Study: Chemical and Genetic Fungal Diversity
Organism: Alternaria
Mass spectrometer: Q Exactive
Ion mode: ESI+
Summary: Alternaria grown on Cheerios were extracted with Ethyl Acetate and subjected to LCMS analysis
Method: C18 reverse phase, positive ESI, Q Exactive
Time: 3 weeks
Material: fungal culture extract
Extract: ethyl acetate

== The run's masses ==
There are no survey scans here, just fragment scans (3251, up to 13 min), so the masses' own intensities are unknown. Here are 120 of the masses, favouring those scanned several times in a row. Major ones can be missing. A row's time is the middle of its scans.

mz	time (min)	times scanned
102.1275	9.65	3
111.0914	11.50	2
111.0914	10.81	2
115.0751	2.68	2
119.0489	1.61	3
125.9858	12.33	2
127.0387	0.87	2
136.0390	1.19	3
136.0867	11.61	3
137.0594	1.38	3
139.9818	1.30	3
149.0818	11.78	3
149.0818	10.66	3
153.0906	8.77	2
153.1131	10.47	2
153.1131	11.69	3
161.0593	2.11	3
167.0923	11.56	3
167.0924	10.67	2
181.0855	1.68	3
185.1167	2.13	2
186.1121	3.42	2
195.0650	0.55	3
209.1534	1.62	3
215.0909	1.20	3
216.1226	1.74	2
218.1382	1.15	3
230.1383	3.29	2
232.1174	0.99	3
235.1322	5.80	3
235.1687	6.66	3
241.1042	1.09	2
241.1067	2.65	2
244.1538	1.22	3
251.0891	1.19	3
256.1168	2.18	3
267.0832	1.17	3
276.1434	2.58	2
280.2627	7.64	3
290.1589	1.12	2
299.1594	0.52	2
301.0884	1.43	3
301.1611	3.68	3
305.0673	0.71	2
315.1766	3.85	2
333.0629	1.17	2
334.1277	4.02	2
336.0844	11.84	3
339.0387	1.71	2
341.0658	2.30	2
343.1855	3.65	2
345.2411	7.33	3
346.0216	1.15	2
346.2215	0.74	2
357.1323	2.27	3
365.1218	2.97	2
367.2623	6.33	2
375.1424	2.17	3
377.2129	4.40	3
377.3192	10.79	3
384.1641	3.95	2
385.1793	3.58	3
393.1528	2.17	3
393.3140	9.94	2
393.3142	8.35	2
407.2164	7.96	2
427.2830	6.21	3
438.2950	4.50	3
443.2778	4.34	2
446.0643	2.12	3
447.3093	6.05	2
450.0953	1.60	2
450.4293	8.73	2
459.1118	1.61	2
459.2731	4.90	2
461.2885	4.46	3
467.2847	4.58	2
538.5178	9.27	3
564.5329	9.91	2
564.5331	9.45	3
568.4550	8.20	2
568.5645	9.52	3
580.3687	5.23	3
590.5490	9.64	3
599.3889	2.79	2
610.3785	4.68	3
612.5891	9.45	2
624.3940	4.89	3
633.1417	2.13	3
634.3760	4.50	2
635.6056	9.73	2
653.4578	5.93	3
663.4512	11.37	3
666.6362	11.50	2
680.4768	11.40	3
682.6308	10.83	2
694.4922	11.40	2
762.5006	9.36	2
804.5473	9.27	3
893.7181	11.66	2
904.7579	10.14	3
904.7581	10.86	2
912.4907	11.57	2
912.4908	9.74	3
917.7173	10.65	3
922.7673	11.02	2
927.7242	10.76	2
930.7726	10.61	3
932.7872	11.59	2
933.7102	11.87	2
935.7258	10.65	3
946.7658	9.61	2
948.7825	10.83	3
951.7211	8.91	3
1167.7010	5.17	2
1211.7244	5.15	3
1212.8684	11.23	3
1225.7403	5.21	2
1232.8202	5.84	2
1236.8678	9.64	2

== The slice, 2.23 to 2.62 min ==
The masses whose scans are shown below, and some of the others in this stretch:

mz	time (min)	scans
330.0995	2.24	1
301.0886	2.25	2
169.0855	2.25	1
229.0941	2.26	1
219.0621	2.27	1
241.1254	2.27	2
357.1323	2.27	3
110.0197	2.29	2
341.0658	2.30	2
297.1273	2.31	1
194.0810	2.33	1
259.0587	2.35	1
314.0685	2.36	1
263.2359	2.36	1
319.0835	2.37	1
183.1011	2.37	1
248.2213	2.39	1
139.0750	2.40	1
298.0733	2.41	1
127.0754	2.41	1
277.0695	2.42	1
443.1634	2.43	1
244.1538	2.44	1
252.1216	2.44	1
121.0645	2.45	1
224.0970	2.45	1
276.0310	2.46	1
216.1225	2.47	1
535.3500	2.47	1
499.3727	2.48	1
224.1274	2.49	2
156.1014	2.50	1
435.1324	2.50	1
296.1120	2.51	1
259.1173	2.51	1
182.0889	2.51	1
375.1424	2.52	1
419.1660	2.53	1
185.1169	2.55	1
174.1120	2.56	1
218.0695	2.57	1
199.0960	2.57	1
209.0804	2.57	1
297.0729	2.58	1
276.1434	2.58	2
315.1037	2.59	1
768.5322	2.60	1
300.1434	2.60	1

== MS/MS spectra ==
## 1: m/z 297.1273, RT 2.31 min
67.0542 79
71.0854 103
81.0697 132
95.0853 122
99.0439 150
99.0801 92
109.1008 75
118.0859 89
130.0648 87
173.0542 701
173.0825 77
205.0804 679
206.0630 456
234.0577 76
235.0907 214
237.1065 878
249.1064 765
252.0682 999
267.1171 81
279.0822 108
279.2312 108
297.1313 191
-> Best ion formula, uncertain: C9H18N6NaO4+.
Ranked candidates for C9H18N6O4 [M+Na]+: COCNc1nc(NCOC)nc(N(CO)CO)n1, p=8% | COCN(COC)c1nc(N)nc(N(CO)CO)n1, p=7% | COCN(CO)c1nc(N)nc(N(CO)COC)n1 (in silico), p=7% | not listed, p=78%
Peaks: 267.1171: C8H16N6NaO3+ (CH2O lost) | 249.1064: C8H14N6NaO2+ (CH4O2 lost) | 237.1065: C7H14N6NaO2+ (C2H4O2 lost) | 235.0907: C7H12N6NaO2+ (C2H6O2 lost) | 205.0804: C6H10N6NaO+ (C3H8O3 lost) | 118.0859: C5H12NO2+ (C4H6N5NaO2 lost) | 99.0439: C5H7O2+ (C4H11N6NaO2 lost) | 71.0854: C5H11+ | 67.0542: C5H7+

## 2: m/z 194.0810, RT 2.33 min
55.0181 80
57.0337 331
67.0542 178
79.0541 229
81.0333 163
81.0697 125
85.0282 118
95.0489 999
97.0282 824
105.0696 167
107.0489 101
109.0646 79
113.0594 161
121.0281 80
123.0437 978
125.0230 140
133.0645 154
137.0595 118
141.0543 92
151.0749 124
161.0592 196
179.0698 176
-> The ion is C10H12NO3+. This scan alone may not settle the call.
Peaks: 151.0749: C9H11O2+ (HNCO lost) | 141.0543: C7H9O3+ (C3H3N lost) | 137.0595: C8H9O2+ (C2H3NO lost) | 133.0645: C9H9O+ (CH3NO2 lost) | 125.0230: C6H5O3+ (C4H7N lost) | 123.0437: C7H7O2+ (C3H5NO lost) | 121.0281: C7H5O2+ (C3H7NO lost) | 113.0594: C6H9O2+ (C4H3NO lost) | 109.0646: C7H9O+ (C3H3NO2 lost) | 107.0489: C7H7O+ (C3H5NO2 lost) | 105.0696: C8H9+ (C2H3NO3 lost) | 97.0282: C5H5O2+ (C5H7NO lost) | 95.0489: C6H7O+ (C4H5NO2 lost) | 85.0282: C4H5O2+ (C6H7NO lost) | 81.0697: C6H9+ (C4H3NO3 lost) | 81.0333: C5H5O+ (C5H7NO2 lost) | 79.0541: C6H7+ (C4H5NO3 lost) | 67.0542: C5H7+ (C5H5NO3 lost) | 57.0337: C3H5O+ (C7H7NO2 lost) | 55.0181: C3H3O+ (C7H9NO2 lost)

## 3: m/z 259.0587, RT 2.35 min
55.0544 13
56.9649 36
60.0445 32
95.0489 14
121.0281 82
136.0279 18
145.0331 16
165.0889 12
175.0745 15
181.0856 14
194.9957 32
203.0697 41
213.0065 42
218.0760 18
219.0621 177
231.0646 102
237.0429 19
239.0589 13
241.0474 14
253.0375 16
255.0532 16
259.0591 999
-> The ion is C14H11O5+. This scan alone may not settle the call.

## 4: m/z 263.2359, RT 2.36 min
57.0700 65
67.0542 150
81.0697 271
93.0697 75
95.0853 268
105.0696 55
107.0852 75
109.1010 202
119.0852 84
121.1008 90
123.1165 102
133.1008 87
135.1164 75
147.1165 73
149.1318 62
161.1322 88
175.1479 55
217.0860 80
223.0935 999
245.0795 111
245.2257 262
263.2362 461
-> The ion is C18H31O+.
Peaks: 263.2362: C18H31O+ precursor | 245.2257: C18H29+ (H2O lost) | 175.1479: C13H19+ (C5H12O lost) | 161.1322: C12H17+ (C6H14O lost) | 149.1318: C11H17+ (C7H14O lost) | 147.1165: C11H15+ (C7H16O lost) | 135.1164: C10H15+ (C8H16O lost) | 133.1008: C10H13+ (C8H18O lost) | 123.1165: C9H15+ (C9H16O lost) | 121.1008: C9H13+ (C9H18O lost) | 119.0852: C9H11+ (C9H20O lost) | 109.1010: C8H13+ (C10H18O lost) | 107.0852: C8H11+ (C10H20O lost) | 105.0696: C8H9+ (C10H22O lost) | 95.0853: C7H11+ (C11H20O lost) | 93.0697: C7H9+ (C11H22O lost) | 81.0697: C6H9+ (C12H22O lost) | 67.0542: C5H7+ (C13H24O lost) | 57.0700: C4H9+

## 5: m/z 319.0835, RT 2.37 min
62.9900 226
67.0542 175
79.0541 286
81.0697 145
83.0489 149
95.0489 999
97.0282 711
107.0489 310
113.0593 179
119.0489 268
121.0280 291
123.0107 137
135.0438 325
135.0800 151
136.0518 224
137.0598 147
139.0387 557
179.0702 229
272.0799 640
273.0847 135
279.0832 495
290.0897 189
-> Best ion formula, uncertain: C13H19O7S+.
Peaks: 179.0702: C10H11O3+ (C3H8O4S lost) | 139.0387: C7H7O3+ (C6H12O4S lost) | 137.0598: C8H9O2+ (C5H10O5S lost) | 136.0518: C8H8O2+• | 135.0800: C9H11O+ (C4H8O6S lost) | 135.0438: C8H7O2+ (C5H12O5S lost) | 123.0107: C3H7O3S+ (C10H12O4 lost) | 121.0280: C7H5O2+ (C6H14O5S lost) | 119.0489: C8H7O+ | 113.0593: C6H9O2+ | 107.0489: C7H7O+ | 97.0282: C5H5O2+ | 95.0489: C6H7O+ | 83.0489: C5H7O+ | 81.0697: C6H9+ | 79.0541: C6H7+ | 67.0542: C5H7+ | 62.9900: CH3OS+

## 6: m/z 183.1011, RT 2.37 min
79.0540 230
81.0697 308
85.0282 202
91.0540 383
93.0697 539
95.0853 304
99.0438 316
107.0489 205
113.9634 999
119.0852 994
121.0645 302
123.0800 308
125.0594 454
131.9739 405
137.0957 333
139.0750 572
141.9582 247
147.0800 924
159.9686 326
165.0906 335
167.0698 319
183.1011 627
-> C10H15O3+; most likely C10H14O3 as [M+H]+. No structure assigned.
Peaks: 183.1011: C10H15O3+ precursor | 167.0698: C9H11O3+ (CH4 lost) | 165.0906: C10H13O2+ (H2O lost) | 147.0800: C10H11O+ (2 H2O lost) | 139.0750: C8H11O2+ (C2H4O lost) | 137.0957: C9H13O+ (CH2O2 lost) | 125.0594: C7H9O2+ (C3H6O lost) | 123.0800: C8H11O+ (C2H4O2 lost) | 121.0645: C8H9O+ (C2H6O2 lost) | 119.0852: C9H11+ (CH2O2 + H2O lost) | 107.0489: C7H7O+ (C3H8O2 lost) | 99.0438: C5H7O2+ (C5H8O lost) | 95.0853: C7H11+ (C3H4O3 lost) | 93.0697: C7H9+ (C3H6O3 lost) | 91.0540: C7H7+ (C3H8O3 lost) | 85.0282: C4H5O2+ (C6H10O lost) | 81.0697: C6H9+ (C4H6O3 lost) | 79.0540: C6H7+ (C4H8O3 lost)

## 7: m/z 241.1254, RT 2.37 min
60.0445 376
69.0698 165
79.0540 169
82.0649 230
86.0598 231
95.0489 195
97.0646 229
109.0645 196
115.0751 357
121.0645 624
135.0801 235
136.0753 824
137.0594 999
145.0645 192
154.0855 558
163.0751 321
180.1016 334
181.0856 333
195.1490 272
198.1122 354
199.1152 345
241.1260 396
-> The ion at 121.0645 would be the monomer if this is a proton-bound dimer. Neutral losses: C2H2O to 199.1152. Low-mass fragments fit 137.0594 C8H9O2+, 135.0801 C9H11O+, 121.0645 C8H9O+, 115.0751 C6H11O2+, 109.0645 C7H9O+, 97.0646 C6H9O+, 95.0489 C6H7O+, 86.0598 C4H8NO+, 82.0649 C5H8N+, 79.0540 C6H7+, 69.0698 C5H9+, 60.0445 C2H6NO+. No confident formula. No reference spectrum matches.

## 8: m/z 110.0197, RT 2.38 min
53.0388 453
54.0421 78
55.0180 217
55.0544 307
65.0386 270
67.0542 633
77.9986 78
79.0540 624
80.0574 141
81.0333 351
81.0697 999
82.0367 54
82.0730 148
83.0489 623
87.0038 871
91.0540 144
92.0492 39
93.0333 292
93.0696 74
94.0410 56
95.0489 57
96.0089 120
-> Low-mass fragments fit 65.0386 C5H5+, 55.0180 C3H3O+. No confident formula. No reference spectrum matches.

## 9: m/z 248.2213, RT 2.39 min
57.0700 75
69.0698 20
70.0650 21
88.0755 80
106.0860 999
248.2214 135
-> The ion is C13H30NO3+.
Peaks: 248.2214: C13H30NO3+ precursor | 106.0860: C4H12NO2+ (C9H18O lost) | 88.0755: C4H10NO+ (C9H20O2 lost) | 57.0700: C4H9+ (C9H21NO3 lost)

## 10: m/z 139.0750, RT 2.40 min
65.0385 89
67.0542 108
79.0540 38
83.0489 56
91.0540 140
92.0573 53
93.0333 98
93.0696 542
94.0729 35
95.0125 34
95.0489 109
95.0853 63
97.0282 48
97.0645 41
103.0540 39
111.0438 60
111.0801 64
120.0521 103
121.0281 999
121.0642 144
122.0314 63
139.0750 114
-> The ion is C8H11O2+.

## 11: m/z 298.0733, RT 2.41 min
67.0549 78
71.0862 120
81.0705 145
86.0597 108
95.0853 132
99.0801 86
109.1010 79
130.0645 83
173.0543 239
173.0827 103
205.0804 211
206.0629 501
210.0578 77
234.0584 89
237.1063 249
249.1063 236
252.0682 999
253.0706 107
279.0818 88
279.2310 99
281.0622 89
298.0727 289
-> C13H16NO5S+; most likely C13H15NO5S as [M+H]+. No structure assigned. This scan alone may not settle the call.
Peaks: 298.0727: C13H16NO5S+ precursor | 252.0682: C12H14NO3S+ (CH2O2 lost) | 234.0584: C12H12NO2S+ (CH2O2 + H2O lost) | 210.0578: C10H12NO2S+ (C3H4O3 lost) | 206.0629: C11H12NOS+ (C2H4O4 lost) | 173.0827: C11H11NO+• | 130.0645: C9H8N+ (C4H8O5S lost) | 109.1010: C8H13+ (C5H3NO5S lost) | 99.0801: C6H11O+ (C7H5NO4S lost) | 95.0853: C7H11+ | 86.0597: C4H8NO+ | 81.0705: C6H9+ | 71.0862: C5H11+ | 67.0549: C5H7+

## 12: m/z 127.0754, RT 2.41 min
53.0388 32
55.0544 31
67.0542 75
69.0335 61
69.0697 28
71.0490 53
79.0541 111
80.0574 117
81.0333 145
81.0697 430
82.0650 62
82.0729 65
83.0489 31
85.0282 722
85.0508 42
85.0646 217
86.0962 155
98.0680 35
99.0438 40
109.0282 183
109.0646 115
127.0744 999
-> Neutral losses: C2H2O to 85.0646, C3H6 to 85.0282, CH2O2 to 81.0697, C2H6O to 81.0333. Low-mass fragments fit 109.0646 C7H9O+, 99.0438 C5H7O2+, 85.0646 C5H9O+, 85.0282 C4H5O2+, 82.0650 C5H8N+, 81.0697 C6H9+, 81.0333 C5H5O+, 79.0541 C6H7+, 71.0490 C4H7O+, 69.0335 C4H5O+, 67.0542 C5H7+. No confident formula. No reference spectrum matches.

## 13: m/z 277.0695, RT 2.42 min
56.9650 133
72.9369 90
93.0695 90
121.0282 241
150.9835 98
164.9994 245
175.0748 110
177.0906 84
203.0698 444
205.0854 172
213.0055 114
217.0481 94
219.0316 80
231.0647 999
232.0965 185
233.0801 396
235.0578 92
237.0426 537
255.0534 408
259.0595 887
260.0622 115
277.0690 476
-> C14H13O6+; most likely C14H12O6 as [M+H]+. No structure assigned. This scan alone may not settle the call.
Peaks: 277.0690: C14H13O6+ precursor | 259.0595: C14H11O5+ (H2O lost) | 233.0801: C13H13O4+ (CO2 lost) | 231.0647: C13H11O4+ (CH2O2 lost) | 217.0481: C12H9O4+ (C2H4O2 lost) | 205.0854: C12H13O3+ (C2O3 lost) | 203.0698: C12H11O3+ (C2H2O3 lost) | 177.0906: C11H13O2+ (C3O4 lost) | 175.0748: C11H11O2+ (C3H2O4 lost) | 121.0282: C7H5O2+ (C7H8O4 lost) | 93.0695: C7H9+ (C7H4O6 lost)

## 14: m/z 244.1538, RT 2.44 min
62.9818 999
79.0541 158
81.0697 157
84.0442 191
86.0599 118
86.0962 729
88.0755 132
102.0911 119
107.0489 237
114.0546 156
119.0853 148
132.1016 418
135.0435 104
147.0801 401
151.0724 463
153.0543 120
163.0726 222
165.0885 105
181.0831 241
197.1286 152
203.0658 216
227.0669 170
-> The ion is C12H22NO4+. Class: Carboxylic acids and derivatives.
Peaks: 147.0801: C10H11O+ | 132.1016: C6H14NO2+ (C6H8O2 lost) | 119.0853: C9H11+ | 114.0546: C5H8NO2+ (C7H14O2 lost) | 107.0489: C7H7O+ | 102.0911: C5H12NO+ (C7H10O3 lost) | 88.0755: C4H10NO+ (C8H12O3 lost) | 86.0962: C5H12N+ (C7H10O4 lost) | 86.0599: C4H8NO+ (C8H14O3 lost) | 84.0442: C4H6NO+ (C8H16O3 lost) | 81.0697: C6H9+ (C6H13NO4 lost) | 79.0541: C6H7+ (C6H15NO4 lost)

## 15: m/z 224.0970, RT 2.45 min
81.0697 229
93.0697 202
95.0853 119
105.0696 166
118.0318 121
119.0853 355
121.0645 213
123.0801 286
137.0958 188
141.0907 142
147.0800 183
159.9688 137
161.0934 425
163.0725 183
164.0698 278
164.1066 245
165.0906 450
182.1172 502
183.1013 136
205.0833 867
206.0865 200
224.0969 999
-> Low-mass fragments fit 164.1066 C10H14NO+. No confident formula. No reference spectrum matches.

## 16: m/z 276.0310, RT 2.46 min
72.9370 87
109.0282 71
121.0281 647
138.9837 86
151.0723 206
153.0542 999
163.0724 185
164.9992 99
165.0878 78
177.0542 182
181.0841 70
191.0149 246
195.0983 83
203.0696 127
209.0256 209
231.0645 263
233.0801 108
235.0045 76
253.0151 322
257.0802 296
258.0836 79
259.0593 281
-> Probably not a sample metabolite as such: calcium adduct ion, CaC7H14N3O4S+.

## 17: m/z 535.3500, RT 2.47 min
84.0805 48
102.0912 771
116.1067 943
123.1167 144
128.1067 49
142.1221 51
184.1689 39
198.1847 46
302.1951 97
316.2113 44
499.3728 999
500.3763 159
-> Neutral losses: HCl to 499.3728. Low-mass fragments fit 142.1221 C8H16NO+, 123.1167 C9H15+, 116.1067 C6H14NO+, 102.0912 C5H12NO+. No confident formula. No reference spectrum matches.

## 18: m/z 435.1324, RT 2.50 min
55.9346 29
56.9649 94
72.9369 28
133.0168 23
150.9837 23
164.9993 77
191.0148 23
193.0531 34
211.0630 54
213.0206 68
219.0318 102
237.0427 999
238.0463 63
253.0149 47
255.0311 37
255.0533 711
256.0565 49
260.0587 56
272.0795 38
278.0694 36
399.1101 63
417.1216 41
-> Formula candidates: C19H23N4O6S+, score 0.21. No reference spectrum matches.

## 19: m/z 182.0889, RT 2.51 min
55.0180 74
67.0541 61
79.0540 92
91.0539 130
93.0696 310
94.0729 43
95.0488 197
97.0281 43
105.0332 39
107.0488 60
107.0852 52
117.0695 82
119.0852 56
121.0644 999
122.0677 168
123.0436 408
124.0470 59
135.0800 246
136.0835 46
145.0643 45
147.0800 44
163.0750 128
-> C10H13O3+; most likely C10H12O3 as [M+H]+. No structure assigned. The selected precursor is its M+1 isotope peak.

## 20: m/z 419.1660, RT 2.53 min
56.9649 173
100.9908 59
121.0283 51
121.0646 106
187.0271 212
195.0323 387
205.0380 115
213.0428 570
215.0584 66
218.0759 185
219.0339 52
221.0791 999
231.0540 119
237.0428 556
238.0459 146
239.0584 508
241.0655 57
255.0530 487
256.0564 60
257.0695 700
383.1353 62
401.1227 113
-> Best ion formula, uncertain: C20H28NaO8+. This scan alone may not settle the call. Much of the strong signal is not assigned to this ion.

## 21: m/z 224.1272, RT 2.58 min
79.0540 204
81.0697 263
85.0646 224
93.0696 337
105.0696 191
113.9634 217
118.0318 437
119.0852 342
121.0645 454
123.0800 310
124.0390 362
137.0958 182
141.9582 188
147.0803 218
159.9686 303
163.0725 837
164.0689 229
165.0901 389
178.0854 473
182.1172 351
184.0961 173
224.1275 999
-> The ion is C12H18NO3+. This scan alone may not settle the call.
Peaks: 224.1275: C12H18NO3+ precursor | 184.0961: C9H14NO3+ (C3H4 lost) | 182.1172: C10H16NO2+ (C2H2O lost) | 178.0854: C10H12NO2+ (C2H6O lost) | 165.0901: C10H13O2+ (C2H5NO lost) | 147.0803: C10H11O+ (C2H7NO2 lost) | 137.0958: C9H13O+ (C3H5NO2 lost) | 124.0390: C6H6NO2+ (C6H12O lost) | 123.0800: C8H11O+ (C4H7NO2 lost) | 121.0645: C8H9O+ (C4H9NO2 lost) | 119.0852: C9H11+ (C3H7NO3 lost) | 105.0696: C8H9+ (C4H9NO3 lost) | 93.0696: C7H9+ (C5H9NO3 lost) | 85.0646: C5H9O+ (C7H9NO2 lost) | 81.0697: C6H9+ (C6H9NO3 lost) | 79.0540: C6H7+ (C6H11NO3 lost)

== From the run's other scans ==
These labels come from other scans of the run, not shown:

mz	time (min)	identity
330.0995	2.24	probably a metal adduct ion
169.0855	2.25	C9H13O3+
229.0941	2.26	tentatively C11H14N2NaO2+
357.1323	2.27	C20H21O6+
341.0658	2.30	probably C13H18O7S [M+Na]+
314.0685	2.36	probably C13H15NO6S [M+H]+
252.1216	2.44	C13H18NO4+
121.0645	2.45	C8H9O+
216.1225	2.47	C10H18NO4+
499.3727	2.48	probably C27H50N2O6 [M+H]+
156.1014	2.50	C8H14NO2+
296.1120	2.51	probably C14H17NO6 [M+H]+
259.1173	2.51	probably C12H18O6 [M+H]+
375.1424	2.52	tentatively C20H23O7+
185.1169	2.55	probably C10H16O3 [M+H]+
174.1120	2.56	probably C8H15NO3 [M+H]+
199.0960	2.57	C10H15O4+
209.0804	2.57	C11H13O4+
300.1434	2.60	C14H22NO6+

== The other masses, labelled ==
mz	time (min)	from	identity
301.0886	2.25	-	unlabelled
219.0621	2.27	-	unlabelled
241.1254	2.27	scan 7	unlabelled
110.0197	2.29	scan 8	unlabelled
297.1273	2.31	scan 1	tentatively C9H18N6NaO4+
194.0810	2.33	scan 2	probably C10H12NO3+
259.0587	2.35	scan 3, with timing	probably [M+H-H2O]+ of the molecule that gives 277.0695 (C14H12O6)
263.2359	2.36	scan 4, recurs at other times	C18H31O+ (perhaps background, or a peak's tail)
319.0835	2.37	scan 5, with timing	probably [M+H]+ of the molecule that gives 341.0658 (C13H18O7S)
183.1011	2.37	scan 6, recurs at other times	probably C10H14O3 [M+H]+ (perhaps background, or a peak's tail)
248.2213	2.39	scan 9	C13H30NO3+
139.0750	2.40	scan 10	probably C8H11O2+
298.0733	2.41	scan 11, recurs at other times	probably C13H15NO5S [M+H]+ (perhaps background, or a peak's tail)
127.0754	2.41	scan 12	unlabelled
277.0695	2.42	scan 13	probably C14H12O6 [M+H]+
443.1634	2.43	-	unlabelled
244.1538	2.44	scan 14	C12H22NO4+
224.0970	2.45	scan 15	unlabelled
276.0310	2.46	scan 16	probably a calcium adduct ion
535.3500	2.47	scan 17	unlabelled
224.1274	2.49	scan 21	probably C12H18NO3+
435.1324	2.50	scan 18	unlabelled
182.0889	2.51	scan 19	perhaps an isotope peak of C10H13O3+
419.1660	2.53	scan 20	tentatively C20H28NaO8+ (the spectrum may be mixed)
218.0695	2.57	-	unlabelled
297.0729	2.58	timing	probably [M+K]+ of the molecule that gives 259.1173 (C12H18O6)
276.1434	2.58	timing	probably [M+NH4]+ of the molecule that gives 259.1173 (C12H18O6)
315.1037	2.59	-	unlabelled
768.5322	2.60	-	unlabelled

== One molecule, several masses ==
- At 2.30 min, 2 masses probably come from one molecule, C13H18O7S: 341.0658 [M+Na]+ and 319.0835 [M+H]+.
- At 2.42 min, 2 masses probably come from one molecule, C14H12O6: 277.0695 [M+H]+ and 259.0587 [M+H-H2O]+.
- At 2.51 min, 3 masses probably come from one molecule, C12H18O6: 259.1173 [M+H]+, 276.1434 [M+NH4]+ and 297.0729 [M+K]+.